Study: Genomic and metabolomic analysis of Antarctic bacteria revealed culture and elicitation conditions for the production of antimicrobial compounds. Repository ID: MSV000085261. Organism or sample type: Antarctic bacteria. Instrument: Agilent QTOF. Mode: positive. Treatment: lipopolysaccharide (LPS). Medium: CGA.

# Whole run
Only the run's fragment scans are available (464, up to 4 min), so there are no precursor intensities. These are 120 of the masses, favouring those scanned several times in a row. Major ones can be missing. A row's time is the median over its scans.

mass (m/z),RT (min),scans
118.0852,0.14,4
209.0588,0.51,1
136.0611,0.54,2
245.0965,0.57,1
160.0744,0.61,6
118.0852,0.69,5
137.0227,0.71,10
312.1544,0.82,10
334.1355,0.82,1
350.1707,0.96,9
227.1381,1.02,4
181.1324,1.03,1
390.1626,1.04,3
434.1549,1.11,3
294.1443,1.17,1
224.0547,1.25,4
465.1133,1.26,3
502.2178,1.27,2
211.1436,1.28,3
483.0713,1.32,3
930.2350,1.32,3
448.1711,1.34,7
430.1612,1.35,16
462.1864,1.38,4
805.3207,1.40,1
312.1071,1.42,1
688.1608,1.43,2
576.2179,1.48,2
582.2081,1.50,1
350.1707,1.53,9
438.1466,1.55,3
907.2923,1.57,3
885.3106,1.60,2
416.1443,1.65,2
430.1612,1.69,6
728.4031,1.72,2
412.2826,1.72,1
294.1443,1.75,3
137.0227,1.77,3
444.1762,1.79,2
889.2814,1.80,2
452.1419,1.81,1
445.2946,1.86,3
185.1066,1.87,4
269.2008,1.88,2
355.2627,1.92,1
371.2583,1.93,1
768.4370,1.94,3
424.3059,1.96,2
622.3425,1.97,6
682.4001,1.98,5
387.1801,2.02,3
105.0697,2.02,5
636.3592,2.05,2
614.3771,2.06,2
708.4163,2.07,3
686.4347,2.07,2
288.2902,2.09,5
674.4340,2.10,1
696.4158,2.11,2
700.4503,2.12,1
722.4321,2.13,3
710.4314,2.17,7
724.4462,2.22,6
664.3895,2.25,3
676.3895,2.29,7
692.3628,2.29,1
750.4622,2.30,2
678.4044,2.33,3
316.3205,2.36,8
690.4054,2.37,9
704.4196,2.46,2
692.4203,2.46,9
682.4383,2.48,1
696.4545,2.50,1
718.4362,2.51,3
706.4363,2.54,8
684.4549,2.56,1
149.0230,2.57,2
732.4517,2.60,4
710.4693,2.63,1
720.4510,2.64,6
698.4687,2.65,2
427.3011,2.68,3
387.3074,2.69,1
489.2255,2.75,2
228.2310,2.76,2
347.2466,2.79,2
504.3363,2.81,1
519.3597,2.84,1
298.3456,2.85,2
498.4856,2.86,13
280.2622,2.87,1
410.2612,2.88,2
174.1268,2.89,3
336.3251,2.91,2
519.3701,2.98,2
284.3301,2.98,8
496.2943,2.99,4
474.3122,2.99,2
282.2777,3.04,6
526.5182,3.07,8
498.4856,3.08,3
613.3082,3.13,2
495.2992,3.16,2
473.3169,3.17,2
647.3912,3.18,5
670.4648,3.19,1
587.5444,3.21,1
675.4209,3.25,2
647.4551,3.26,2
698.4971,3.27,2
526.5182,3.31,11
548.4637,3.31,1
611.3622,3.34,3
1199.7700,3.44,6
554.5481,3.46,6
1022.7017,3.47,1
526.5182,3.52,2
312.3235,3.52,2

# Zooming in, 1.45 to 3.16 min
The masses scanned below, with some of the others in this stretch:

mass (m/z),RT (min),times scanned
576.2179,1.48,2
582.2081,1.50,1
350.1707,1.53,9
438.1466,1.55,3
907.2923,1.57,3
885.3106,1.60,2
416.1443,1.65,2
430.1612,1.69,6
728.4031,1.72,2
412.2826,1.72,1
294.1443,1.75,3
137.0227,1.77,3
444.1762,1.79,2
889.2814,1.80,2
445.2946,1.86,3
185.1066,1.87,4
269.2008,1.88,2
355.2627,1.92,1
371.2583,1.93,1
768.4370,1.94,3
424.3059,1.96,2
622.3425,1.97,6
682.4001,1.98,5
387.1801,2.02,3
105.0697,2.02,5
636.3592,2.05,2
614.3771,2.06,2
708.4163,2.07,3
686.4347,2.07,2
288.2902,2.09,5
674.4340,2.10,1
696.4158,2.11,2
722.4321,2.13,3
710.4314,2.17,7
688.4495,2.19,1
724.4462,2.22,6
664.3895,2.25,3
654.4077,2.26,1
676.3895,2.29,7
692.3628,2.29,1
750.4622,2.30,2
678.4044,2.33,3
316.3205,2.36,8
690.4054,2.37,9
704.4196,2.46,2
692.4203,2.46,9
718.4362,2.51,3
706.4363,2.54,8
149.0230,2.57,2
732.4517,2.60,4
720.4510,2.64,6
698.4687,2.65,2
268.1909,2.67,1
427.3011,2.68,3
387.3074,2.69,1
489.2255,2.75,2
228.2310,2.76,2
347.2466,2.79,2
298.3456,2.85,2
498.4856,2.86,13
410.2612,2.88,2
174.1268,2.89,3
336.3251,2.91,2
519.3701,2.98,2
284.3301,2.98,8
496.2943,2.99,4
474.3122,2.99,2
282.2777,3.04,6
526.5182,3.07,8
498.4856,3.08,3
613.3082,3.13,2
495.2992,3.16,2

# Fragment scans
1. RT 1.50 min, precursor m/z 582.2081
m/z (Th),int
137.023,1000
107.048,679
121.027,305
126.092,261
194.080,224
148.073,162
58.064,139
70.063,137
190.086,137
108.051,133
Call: Small ions: 58.064 C3H8N+.

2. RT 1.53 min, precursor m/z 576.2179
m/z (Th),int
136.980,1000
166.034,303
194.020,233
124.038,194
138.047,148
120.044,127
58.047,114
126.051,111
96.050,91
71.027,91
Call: Not annotated.

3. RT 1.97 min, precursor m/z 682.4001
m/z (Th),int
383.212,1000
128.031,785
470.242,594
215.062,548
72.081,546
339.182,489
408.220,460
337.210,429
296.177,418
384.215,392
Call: Small ions: 72.081 C4H10N+.

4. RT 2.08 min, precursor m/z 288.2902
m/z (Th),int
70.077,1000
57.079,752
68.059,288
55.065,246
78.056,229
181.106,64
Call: Ion formula probably C17H38NO2+. This scan alone may not settle the call. Some main peaks are unassigned, so the spectrum may be mixed.

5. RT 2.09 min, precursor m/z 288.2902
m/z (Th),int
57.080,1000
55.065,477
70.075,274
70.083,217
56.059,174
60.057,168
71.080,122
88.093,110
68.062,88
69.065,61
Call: Ion formula probably C17H38NO2+. This scan alone may not settle the call. Some main peaks are unassigned, so the spectrum may be mixed.

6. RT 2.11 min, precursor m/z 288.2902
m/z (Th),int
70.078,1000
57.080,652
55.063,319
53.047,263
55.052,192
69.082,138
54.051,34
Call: Ion formula C17H38NO2+; adduct and structure open. This scan alone may not settle the call.

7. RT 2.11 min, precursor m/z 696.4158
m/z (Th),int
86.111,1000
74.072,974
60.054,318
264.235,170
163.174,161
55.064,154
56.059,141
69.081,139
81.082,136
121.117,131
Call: Small ions: 74.072 C2H8N3+.

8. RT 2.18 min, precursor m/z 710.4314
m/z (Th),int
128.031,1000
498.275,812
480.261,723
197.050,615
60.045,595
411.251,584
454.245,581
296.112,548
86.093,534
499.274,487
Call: Small ions: 60.045 C2H6NO+.

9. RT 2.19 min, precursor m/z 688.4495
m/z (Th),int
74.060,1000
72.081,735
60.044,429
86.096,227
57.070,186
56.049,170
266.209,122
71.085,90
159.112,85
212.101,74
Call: Small ions: 86.096 C5H12N+, 74.060 C3H8NO+, 72.081 C4H10N+, 71.085 C5H11+, 60.044 C2H6NO+, 57.070 C4H9+, 56.049 C3H6N+. Possible markers: 86.096 (leucine or isoleucine immonium).

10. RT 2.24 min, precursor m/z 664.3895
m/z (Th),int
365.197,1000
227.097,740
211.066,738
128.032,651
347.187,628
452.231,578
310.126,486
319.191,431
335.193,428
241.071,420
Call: Ion formula probably C31H55N5NaO9+. This ion alone may not settle the call. Confidence 0.69.
Assigned peaks:
- 227.097 = C5H15N4O6+
- 128.032 = C3H7NNaO3+

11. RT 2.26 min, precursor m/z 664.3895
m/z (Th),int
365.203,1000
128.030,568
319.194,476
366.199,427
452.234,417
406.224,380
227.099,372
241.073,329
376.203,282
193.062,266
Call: Ion formula probably C31H55N5NaO9+. This ion alone may not settle the call. Confidence 0.56.

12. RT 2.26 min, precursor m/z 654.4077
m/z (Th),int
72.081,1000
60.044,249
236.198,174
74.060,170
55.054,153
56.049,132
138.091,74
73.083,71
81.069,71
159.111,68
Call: Tentatively Stephensiolide E, CCCCCCC=CCCCC(=O)NC1C(=O)NC(CO)C(=O)NC(CO)C(=O)NC(C(C)C)C(=O)NC(C(C)C)C(=O)OC1C or a related isomer (C32H55N5O9, [M+H]+). Confidence 0.51.
Ranked candidates for C32H55N5O9 [M+H]+:
- Stephensiolide E, CCCCCCC=CCCCC(=O)NC1C(=O)NC(CO)C(=O)NC(CO)C(=O)NC(C(C)C)C(=O)NC(C(C)C)C(=O)OC1C 0.34
- none of these 0.66
Assigned peaks:
- 138.091 = C8H12NO+
- 81.069 = C6H9+
- 74.060 = C3H8NO+
- 72.081 = C4H10N+
- 60.044 = C2H6NO+
- 56.049 = C3H6N+
- 55.054 = C4H7+

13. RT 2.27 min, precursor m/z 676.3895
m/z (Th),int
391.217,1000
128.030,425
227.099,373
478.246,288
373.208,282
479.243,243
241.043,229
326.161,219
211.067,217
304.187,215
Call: Elutes with scan 12, and the two masses fit one molecule, C32H55N5O9, as [M+H]+ there and [M+Na]+ here. Tentatively Stephensiolide E, CCCCCCC=CCCCC(=O)NC1C(=O)NC(CO)C(=O)NC(CO)C(=O)NC(C(C)C)C(=O)NC(C(C)C)C(=O)OC1C or a related isomer (C32H55N5O9, [M+Na]+). This ion alone may not settle the call. Confidence 0.51.

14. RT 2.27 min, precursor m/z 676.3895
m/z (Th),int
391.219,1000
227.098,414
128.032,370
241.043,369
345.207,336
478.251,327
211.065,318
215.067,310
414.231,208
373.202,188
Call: Appears at about the same time as scan 12, and together they fit one molecule, C32H55N5O9, as [M+H]+ there and [M+Na]+ here. Tentatively Stephensiolide E, CCCCCCC=CCCCC(=O)NC1C(=O)NC(CO)C(=O)NC(CO)C(=O)NC(C(C)C)C(=O)NC(C(C)C)C(=O)OC1C or a related isomer (C32H55N5O9, [M+Na]+). This ion alone may not settle the call. Confidence 0.50.
Assigned peaks:
- 211.065 = C4H11N4O6+
- 128.032 = C3H7NNaO3+

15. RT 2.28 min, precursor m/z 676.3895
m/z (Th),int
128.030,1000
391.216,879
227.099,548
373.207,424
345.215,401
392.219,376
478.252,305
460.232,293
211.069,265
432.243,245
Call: Appears at about the same time as scan 12, and the two masses fit one molecule, C32H55N5O9, as [M+H]+ there and [M+Na]+ here. The ion is then C32H55N5NaO9+.

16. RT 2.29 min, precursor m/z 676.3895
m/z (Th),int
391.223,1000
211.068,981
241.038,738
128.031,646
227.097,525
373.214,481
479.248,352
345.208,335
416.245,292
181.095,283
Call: Elutes with scan 12, and the two masses fit one molecule, C32H55N5O9, as [M+H]+ there and [M+Na]+ here. The ion is then C32H55N5NaO9+.
Assigned peaks:
- 227.097 = C5H15N4O6+
- 181.095 = C7H14N2NaO2+
- 128.031 = C3H7NNaO3+

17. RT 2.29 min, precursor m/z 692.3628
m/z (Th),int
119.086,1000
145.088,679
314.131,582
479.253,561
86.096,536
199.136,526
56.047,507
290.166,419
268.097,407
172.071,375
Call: Comes out with scan 12, and together they fit one molecule, C32H55N5O9, as [M+H]+ there and [M+K]+ here. That would make the ion C32H55KN5O9+.
Assigned peaks:
- 290.166 = C19H20N3+
- 172.071 = C6H10N3O3+
- 119.086 = C9H11+
- 86.096 = C5H12N+

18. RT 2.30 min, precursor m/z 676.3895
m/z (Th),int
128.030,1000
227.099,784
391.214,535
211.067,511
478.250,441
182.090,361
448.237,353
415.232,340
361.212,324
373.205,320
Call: Appears at about the same time as scan 12, and together they fit one molecule, C32H55N5O9, as [M+H]+ there and [M+Na]+ here. The ion is then C32H55N5NaO9+.

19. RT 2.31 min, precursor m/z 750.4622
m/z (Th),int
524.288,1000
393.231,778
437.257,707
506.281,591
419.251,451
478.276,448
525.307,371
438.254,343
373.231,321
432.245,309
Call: No confident match or formula.

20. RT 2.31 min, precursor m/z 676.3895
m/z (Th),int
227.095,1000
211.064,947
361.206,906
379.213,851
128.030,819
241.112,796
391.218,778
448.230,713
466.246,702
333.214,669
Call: Appears at about the same time as scan 12, and the two masses fit one molecule, C32H55N5O9, as [M+H]+ there and [M+Na]+ here. The ion is then C32H55N5NaO9+.
Assigned peaks:
- 241.112 = C6H17N4O6+

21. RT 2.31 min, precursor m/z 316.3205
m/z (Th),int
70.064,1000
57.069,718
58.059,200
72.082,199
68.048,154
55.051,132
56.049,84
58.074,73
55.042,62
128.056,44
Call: Tentatively 2-[2-hydroxyethyl(pentadecyl)amino]ethanol, CCCCCCCCCCCCCCCN(CCO)CCO or a related isomer (C19H41NO2, [M+H]+). Confidence 0.55.
Assigned peaks:
- 72.082 = C4H10N+
- 70.064 = C4H8N+
- 68.048 = C4H6N+
- 57.069 = C4H9+
- 56.049 = C3H6N+

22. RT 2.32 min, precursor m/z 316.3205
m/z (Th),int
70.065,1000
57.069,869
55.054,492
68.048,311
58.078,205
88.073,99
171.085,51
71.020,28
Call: Tentatively 2-[2-hydroxyethyl(pentadecyl)amino]ethanol, CCCCCCCCCCCCCCCN(CCO)CCO or a related isomer (C19H41NO2, [M+H]+). Confidence 0.55.
Assigned peaks:
- 70.065 = C4H8N+
- 68.048 = C4H6N+
- 57.069 = C4H9+
- 55.054 = C4H7+

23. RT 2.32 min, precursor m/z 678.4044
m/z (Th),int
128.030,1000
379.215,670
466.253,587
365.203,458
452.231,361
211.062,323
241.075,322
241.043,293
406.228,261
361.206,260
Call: C32H57N5NaO9+; most likely C32H57N5O9 as [M+Na]+. No structure assigned. This ion alone may not settle the call. Confidence 0.82.
Assigned peaks:
- 128.030 = C3H7NNaO3+

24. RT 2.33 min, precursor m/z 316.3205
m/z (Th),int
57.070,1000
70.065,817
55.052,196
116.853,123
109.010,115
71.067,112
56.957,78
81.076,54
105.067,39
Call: Ion formula C19H42NO2+; adduct and structure open. This scan alone may not settle the call. Confidence 0.97.
Assigned peaks:
- 57.070 = C4H9+

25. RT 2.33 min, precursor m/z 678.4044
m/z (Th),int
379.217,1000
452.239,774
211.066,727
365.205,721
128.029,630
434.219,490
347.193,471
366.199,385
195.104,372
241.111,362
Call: C32H57N5NaO9+; most likely C32H57N5O9 as [M+Na]+. No structure assigned. This ion alone may not settle the call. Confidence 0.73.
Assigned peaks:
- 241.111 = C6H17N4O6+
- 211.066 = C4H11N4O6+

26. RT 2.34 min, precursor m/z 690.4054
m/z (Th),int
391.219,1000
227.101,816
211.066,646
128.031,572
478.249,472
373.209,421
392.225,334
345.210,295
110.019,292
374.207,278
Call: No confident match or formula.

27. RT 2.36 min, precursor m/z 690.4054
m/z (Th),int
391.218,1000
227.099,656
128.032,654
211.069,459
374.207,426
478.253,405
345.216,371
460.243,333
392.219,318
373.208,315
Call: No confident match or formula.

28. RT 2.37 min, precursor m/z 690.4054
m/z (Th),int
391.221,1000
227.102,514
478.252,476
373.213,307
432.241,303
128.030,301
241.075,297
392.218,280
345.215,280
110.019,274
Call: Unknown.

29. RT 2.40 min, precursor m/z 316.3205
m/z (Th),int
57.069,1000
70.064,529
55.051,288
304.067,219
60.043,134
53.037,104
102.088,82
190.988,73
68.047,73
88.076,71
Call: Ion formula C19H42NO2+; adduct and structure open. This scan alone may not settle the call. Confidence 0.98.
Assigned peaks:
- 57.069 = C4H9+

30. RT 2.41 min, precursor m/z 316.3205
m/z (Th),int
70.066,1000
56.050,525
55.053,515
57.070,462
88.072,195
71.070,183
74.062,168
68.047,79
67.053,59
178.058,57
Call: Tentatively 2-[2-hydroxyethyl(pentadecyl)amino]ethanol, CCCCCCCCCCCCCCCN(CCO)CCO or a related isomer (C19H41NO2, [M+H]+). Confidence 0.53.
Assigned peaks:
- 70.066 = C4H8N+
- 67.053 = C5H7+
- 57.070 = C4H9+
- 56.050 = C3H6N+
- 55.053 = C4H7+

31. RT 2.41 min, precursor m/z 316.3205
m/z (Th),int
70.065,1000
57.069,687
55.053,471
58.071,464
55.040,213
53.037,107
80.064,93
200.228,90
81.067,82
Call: Tentatively 2-[2-hydroxyethyl(pentadecyl)amino]ethanol, CCCCCCCCCCCCCCCN(CCO)CCO or a related isomer (C19H41NO2, [M+H]+). Confidence 0.54.
Assigned peaks:
- 70.065 = C4H8N+
- 57.069 = C4H9+
- 55.053 = C4H7+
- 53.037 = C4H5+

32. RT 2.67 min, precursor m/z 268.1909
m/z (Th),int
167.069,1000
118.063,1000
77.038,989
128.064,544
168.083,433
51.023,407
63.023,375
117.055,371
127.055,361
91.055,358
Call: Formula candidates: C15H26NO3+, score 0.59. Under C15H26NO3+: fragment formulas: 167.069 C9H11O3+, 127.055 C10H7+, 118.063 C8H8N+, 117.055 C5H9O3+, 91.055 C7H7+, 77.038 C6H5+, 63.023 C5H3+, 51.023 C4H3+.

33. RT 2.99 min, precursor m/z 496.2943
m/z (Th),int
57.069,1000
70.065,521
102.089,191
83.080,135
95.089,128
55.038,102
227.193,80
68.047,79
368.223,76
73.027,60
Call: Ion formula probably C28H44NNaO3P+. This ion alone may not settle the call. Confidence 0.78.
Assigned peaks:
- 70.065 = C4H8N+
- 68.047 = C2H7NNa+
- 57.069 = C4H9+

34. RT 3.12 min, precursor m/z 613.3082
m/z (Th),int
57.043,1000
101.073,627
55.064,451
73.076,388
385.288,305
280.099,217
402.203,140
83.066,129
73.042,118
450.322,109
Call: Small ions: 73.076 C3H9N2+, 57.043 C2H5N2+.

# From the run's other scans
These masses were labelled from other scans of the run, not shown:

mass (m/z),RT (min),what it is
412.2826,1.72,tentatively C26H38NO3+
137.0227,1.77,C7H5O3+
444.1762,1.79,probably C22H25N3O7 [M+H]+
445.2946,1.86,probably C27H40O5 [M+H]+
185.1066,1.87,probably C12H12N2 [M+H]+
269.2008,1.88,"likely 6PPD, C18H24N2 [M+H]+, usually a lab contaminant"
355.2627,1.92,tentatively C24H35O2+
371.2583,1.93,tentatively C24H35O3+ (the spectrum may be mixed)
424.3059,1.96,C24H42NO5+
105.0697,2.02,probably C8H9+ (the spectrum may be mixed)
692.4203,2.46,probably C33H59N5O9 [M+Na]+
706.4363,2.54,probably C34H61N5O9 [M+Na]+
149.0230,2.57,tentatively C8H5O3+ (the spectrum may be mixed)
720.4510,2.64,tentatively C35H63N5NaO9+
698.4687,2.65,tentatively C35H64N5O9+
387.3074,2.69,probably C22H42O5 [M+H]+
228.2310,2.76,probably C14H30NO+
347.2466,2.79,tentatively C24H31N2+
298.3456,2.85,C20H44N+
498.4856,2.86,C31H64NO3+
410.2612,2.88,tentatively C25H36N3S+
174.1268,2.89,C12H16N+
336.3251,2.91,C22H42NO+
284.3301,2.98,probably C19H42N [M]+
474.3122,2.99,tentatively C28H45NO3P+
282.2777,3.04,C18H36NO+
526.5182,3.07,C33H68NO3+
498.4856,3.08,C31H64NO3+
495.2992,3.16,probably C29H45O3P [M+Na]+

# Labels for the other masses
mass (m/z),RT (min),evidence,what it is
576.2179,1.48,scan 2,unlabelled
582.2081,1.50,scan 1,unlabelled
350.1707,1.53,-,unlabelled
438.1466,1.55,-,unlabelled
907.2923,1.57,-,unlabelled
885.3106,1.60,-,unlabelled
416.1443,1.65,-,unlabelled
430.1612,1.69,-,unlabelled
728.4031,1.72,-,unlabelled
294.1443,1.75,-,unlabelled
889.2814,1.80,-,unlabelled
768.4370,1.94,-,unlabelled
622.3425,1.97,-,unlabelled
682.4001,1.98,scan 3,unlabelled
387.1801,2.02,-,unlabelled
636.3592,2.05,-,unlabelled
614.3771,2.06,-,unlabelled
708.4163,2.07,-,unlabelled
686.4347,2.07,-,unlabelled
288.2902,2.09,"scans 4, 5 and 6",tentatively C17H38NO2+ (the spectrum may be mixed)
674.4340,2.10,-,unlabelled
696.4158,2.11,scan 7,unlabelled
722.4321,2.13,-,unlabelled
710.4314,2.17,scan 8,unlabelled
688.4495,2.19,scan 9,unlabelled
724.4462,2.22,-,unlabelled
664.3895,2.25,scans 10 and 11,tentatively C31H55N5NaO9+
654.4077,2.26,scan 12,"tentatively Stephensiolide E or an isomer, C32H55N5O9 [M+H]+"
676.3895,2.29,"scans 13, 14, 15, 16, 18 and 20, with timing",probably [M+Na]+ of the molecule that gives 654.4077 (tentatively Stephensiolide E or an isomer)
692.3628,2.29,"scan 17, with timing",probably [M+K]+ of the molecule that gives 654.4077 (tentatively Stephensiolide E or an isomer)
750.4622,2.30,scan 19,unlabelled
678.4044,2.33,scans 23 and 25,probably C32H57N5O9 [M+Na]+
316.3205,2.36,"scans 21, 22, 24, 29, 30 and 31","tentatively 2-[2-hydroxyethyl(pentadecyl)amino]ethanol or an isomer, C19H41NO2 [M+H]+, usually a lab contaminant"
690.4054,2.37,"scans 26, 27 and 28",unlabelled
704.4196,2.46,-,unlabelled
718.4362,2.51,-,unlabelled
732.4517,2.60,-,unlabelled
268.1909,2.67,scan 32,unlabelled
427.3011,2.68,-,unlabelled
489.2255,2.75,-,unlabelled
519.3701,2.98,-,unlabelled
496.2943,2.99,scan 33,tentatively C28H44NNaO3P+
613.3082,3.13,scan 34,unlabelled

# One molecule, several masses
- At 2.26 min, 3 masses probably come from one molecule, tentatively Stephensiolide E or an isomer (C32H55N5O9): 654.4077 [M+H]+, 676.3895 [M+Na]+ and 692.3628 [M+K]+.